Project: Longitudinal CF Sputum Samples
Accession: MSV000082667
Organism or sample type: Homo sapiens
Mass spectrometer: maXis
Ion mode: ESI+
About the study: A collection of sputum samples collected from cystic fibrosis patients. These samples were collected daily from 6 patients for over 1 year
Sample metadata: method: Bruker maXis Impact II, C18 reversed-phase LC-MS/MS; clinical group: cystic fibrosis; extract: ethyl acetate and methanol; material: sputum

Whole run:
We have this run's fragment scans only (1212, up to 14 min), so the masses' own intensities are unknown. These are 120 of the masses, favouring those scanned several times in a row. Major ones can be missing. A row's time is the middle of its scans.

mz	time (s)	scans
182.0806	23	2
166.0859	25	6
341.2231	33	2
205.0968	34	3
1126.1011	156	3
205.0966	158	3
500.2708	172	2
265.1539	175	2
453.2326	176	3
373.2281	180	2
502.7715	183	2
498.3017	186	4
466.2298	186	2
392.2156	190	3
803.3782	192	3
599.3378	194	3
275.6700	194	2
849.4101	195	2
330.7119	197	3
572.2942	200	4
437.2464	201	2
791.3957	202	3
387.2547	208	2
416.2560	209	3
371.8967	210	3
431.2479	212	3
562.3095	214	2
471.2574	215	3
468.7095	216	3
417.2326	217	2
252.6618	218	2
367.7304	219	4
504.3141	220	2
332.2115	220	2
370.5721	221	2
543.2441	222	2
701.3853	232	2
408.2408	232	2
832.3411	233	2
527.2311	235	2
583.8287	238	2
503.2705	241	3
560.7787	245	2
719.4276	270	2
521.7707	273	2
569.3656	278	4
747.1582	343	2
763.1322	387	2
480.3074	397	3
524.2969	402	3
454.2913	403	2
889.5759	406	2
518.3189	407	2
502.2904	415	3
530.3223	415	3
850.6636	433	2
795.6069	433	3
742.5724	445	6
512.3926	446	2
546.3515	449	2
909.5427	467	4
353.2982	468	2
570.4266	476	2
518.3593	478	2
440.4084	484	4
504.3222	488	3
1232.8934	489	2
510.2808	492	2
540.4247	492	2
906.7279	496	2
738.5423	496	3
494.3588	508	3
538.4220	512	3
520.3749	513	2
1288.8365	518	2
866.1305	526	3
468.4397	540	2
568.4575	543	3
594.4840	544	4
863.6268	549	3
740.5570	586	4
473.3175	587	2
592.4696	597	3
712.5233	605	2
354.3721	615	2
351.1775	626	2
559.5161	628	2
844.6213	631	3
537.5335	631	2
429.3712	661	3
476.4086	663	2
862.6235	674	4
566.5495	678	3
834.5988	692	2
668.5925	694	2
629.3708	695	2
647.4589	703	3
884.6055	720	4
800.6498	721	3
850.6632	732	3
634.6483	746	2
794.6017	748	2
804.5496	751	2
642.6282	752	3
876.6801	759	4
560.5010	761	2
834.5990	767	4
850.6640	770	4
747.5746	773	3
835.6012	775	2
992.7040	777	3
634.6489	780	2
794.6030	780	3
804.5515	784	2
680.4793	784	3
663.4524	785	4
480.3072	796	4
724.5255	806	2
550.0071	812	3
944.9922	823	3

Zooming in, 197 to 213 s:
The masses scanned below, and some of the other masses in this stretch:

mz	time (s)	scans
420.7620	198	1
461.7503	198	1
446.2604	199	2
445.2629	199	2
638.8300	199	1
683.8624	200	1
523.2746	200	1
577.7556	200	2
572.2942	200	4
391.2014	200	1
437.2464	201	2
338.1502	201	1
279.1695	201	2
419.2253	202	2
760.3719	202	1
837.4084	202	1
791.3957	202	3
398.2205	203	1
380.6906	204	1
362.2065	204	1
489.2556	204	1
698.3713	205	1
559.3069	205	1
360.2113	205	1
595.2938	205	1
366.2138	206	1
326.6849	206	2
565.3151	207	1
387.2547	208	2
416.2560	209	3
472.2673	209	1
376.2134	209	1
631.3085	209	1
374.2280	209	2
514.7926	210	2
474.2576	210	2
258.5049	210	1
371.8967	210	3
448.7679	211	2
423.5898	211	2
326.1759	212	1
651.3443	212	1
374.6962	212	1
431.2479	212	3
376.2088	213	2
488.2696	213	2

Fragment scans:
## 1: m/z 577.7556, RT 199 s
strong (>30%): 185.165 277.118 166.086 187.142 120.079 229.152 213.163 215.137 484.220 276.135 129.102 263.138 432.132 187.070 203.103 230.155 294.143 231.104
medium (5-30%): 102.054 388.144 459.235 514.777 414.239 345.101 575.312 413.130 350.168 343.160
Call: By mass alone: 166.086 C9H12NO2+, 129.102 C6H13N2O+.

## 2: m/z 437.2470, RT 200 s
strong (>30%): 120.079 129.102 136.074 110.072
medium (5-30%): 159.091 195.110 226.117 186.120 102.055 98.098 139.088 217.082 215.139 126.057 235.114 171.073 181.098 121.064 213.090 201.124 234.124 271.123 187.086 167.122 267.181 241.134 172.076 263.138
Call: By mass alone: 129.102 C6H13N2O+, 121.064 C8H9O+, 102.055 C4H8NO2+.

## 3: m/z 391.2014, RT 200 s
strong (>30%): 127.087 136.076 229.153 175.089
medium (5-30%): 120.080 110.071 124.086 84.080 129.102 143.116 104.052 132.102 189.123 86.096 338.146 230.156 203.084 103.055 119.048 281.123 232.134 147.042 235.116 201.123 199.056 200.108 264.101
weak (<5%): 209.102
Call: By mass alone: 136.076 C8H10NO+, 132.102 C6H14NO2+, 129.102 C6H13N2O+, 127.087 C6H11N2O+, 120.080 C8H10N+, 110.071 C5H8N3+, 84.080 C5H10N+.

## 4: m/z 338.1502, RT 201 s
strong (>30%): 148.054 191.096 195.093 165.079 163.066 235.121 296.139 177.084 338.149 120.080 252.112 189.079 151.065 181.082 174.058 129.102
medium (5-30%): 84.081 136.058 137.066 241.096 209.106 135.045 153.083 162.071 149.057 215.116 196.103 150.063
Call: Likely formula C16H20FN3O4 ([M+H]+, ion C16H21FN3O4+). (p = 0.97). Likely class: Oxazinanes.
Peak assignments: 84.081 C5H10N+; 120.080 C8H10N+; 129.102 C6H13N2O+; 135.045 C5H8FO3+; 162.071 C10H9FN+; 163.066 C9H8FN2+; 174.058 C10H7FN2+•; 195.093 C10H12FN2O+; 209.106 C14H13N2+; 241.096 C14H13N2O2+; 296.139 C14H19FN3O3+; 338.149 precursor

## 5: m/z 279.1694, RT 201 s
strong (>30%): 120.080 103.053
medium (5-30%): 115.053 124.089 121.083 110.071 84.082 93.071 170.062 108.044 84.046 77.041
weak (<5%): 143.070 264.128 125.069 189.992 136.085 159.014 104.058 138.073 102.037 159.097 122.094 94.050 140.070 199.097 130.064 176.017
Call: Tentatively Phenylalanylisoleucine, CCC(C)C(NC(=O)C(N)Cc1ccccc1)C(=O)O or a related isomer (C15H22N2O3, [M+H]+). (p = 0.56).
Peak assignments: 93.071 C7H9+; 108.044 C6H6NO+; 120.080 C8H10N+; 143.070 C7H11O3+

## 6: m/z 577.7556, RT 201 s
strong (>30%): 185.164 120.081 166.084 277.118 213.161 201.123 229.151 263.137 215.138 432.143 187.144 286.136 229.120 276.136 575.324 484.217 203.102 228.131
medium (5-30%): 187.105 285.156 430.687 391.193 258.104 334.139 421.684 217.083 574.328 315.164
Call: By mass alone: 120.081 C8H10N+.

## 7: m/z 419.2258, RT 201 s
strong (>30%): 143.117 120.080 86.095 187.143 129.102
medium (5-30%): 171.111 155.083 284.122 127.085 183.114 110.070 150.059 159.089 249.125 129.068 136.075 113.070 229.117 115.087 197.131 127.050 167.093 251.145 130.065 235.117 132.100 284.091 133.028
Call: By mass alone: 143.117 C7H15N2O+, 136.075 C8H10NO+, 130.065 C9H8N+, 129.102 C6H13N2O+, 127.050 C5H7N2O2+, 115.087 C5H11N2O+, 113.070 C5H9N2O+.

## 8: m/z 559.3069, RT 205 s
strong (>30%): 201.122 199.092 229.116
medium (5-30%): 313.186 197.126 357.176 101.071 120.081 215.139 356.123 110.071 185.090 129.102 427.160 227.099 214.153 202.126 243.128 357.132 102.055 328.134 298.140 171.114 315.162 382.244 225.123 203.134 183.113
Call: Tentative composition C24H43N6O9+. This scan alone may not settle the call. (p = 0.73).
Peak assignments: 101.071 C4H9N2O+; 102.055 C4H8NO2+; 110.071 C5H8N3+; 120.081 C8H10N+; 129.102 C6H13N2O+; 183.113 C9H15N2O2+; 185.090 C6H11N5O2+•; 199.092 C5H15N2O6+; 215.139 C10H19N2O3+; 225.123 C11H17N2O3+; 227.099 C5H15N4O6+; 229.116 C8H15N5O3+•; 315.162 C8H23N6O7+; 328.134 C10H22N3O9+; 357.176 C15H25N4O6+; 382.244 C18H32N5O4+

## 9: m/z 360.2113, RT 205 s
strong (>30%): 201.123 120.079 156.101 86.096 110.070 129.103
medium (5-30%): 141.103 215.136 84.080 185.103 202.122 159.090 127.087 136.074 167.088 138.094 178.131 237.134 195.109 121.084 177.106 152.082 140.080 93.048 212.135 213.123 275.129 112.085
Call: Likely formula C16H29N3O6 ([M+H]+, ion C16H30N3O6+). This scan alone may not settle the call. (p = 0.75).
Peak assignments: 84.080 C5H10N+; 86.096 C5H12N+; 127.087 C6H11N2O+; 129.103 C6H13N2O+; 141.103 C7H13N2O+; 152.082 C7H10N3O+; 156.101 C8H14NO2+; 201.123 C9H17N2O3+; 202.122 C13H16NO+; 213.123 C10H17N2O3+

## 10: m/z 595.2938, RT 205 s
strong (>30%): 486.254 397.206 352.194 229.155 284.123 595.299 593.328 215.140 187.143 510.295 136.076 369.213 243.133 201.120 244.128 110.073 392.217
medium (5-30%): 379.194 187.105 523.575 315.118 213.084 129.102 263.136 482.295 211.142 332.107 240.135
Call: By mass alone: 136.076 C8H10NO+, 129.102 C6H13N2O+.

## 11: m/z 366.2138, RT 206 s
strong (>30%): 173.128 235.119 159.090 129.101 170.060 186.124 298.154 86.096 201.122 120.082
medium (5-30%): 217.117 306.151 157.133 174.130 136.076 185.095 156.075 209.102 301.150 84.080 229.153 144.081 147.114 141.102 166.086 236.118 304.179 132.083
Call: By mass alone: 173.128 C8H17N2O2+, 141.102 C7H13N2O+, 86.096 C5H12N+.

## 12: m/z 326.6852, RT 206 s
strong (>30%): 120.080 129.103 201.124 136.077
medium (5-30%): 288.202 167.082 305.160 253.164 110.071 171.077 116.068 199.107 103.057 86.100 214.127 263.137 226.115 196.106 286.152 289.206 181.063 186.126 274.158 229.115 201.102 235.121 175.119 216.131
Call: By mass alone: 120.080 C8H10N+, 110.071 C5H8N3+.

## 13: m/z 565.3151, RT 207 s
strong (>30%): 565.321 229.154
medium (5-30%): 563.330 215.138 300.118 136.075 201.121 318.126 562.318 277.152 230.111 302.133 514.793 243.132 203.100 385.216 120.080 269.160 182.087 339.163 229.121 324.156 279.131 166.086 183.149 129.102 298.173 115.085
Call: By mass alone: 166.086 C9H12NO2+, 129.102 C6H13N2O+, 120.080 C8H10N+.

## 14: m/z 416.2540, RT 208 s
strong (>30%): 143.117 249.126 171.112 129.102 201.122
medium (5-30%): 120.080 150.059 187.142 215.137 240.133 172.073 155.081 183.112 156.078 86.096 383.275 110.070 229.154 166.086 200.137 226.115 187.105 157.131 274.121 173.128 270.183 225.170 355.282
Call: By mass alone: 166.086 C9H12NO2+, 155.081 C7H11N2O2+, 143.117 C7H15N2O+, 129.102 C6H13N2O+, 86.096 C5H12N+.

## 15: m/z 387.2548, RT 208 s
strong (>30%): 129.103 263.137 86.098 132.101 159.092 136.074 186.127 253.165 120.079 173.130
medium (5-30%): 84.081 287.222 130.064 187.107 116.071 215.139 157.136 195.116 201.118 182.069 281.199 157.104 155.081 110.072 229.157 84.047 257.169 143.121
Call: By mass alone: 159.092 C10H11N2+, 155.081 C7H11N2O2+, 116.071 C5H10NO2+.

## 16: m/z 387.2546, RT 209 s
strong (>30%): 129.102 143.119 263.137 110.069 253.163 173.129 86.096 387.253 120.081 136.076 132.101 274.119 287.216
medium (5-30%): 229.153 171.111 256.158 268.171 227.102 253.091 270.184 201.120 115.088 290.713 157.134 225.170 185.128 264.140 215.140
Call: By mass alone: 157.134 C8H17N2O+, 136.076 C8H10NO+, 132.101 C6H14NO2+, 129.102 C6H13N2O+, 120.081 C8H10N+, 86.096 C5H12N+.

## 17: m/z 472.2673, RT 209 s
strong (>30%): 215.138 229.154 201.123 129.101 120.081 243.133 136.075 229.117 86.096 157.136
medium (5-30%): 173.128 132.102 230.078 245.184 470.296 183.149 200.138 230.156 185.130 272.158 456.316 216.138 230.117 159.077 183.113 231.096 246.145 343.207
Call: By mass alone: 173.128 C8H17N2O2+, 132.102 C6H14NO2+.

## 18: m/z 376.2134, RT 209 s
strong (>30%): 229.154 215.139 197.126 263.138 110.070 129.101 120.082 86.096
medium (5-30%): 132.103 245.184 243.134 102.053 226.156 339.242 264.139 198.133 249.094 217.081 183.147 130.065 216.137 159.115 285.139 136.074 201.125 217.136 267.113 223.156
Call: By mass alone: 130.065 C9H8N+, 86.096 C5H12N+.

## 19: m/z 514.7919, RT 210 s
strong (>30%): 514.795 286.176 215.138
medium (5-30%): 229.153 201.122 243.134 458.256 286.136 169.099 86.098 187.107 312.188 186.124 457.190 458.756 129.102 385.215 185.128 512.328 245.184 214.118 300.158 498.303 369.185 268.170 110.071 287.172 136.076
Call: By mass alone: 136.076 C8H10NO+, 129.102 C6H13N2O+, 110.071 C5H8N3+.

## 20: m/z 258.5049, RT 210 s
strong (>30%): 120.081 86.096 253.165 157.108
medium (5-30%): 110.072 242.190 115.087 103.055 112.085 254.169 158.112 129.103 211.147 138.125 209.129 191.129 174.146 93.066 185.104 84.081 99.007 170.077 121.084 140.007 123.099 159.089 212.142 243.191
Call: Unknown.

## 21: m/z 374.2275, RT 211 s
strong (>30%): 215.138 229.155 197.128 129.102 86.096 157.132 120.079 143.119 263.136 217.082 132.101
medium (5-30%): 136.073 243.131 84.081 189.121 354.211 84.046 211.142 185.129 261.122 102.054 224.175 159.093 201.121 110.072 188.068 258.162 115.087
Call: Tentative composition C17H32N3O6+. (p = 0.80).
Peak assignments: 84.081 C5H10N+; 86.096 C5H12N+; 102.054 C4H8NO2+; 110.072 C5H8N3+; 115.087 C5H11N2O+; 129.102 C6H13N2O+; 132.101 C6H14NO2+; 197.128 C10H17N2O2+; 215.138 C10H19N2O3+; 217.082 C8H13N2O5+; 224.175 C12H22N3O+; 229.155 C11H21N2O3+; 261.122 C14H17N2O3+
Structure candidates for C17H31N3O6 [M+H]+, most likely first: Glu-Ile-Leu, CCC(C)C(NC(=O)C(N)CCC(=O)O)C(=O)NC(CC(C)C)C(=O)O 7%; Ile-Glu-Ile, CCC(C)C(N)C(=O)NC(CCC(=O)O)C(=O)NC(C(=O)O)C(C)CC 7%; Leu-Glu-Leu, CC(C)CC(N)C(=O)NC(CCC(=O)O)C(=O)NC(CC(C)C)C(=O)O 5%; Leu-Glu-Ile, CCC(C)C(NC(=O)C(CCC(=O)O)NC(=O)C(N)CC(C)C)C(=O)O 4%; other 77%

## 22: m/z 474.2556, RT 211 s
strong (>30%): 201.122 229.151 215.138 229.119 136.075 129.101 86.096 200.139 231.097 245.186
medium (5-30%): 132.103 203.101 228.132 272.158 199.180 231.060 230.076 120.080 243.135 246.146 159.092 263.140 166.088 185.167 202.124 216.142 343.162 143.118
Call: By mass alone: 136.075 C8H10NO+.

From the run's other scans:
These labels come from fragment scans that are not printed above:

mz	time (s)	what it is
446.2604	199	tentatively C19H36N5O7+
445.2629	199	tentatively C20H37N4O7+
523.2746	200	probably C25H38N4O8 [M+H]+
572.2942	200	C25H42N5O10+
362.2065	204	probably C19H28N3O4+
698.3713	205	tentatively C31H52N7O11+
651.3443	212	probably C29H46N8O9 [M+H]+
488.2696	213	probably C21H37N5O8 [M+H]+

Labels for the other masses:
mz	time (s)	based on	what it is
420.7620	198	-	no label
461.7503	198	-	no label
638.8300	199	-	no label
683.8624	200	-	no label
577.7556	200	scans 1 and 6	no label
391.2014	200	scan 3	no label
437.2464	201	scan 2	no label
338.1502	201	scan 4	probably C16H20FN3O4 [M+H]+
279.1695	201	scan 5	tentatively Phenylalanylisoleucine or an isomer, C15H22N2O3 [M+H]+
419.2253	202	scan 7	no label
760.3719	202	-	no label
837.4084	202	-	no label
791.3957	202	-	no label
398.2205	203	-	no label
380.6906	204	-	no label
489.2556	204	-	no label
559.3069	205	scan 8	tentatively C24H43N6O9+
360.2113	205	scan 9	probably C16H29N3O6 [M+H]+
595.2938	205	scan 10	no label
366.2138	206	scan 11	no label
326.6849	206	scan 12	no label
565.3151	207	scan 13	no label
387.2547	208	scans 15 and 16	no label
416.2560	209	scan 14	no label
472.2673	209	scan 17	no label
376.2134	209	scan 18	no label
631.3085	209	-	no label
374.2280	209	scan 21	tentatively C17H32N3O6+
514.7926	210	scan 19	no label
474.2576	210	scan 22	no label
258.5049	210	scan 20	no label
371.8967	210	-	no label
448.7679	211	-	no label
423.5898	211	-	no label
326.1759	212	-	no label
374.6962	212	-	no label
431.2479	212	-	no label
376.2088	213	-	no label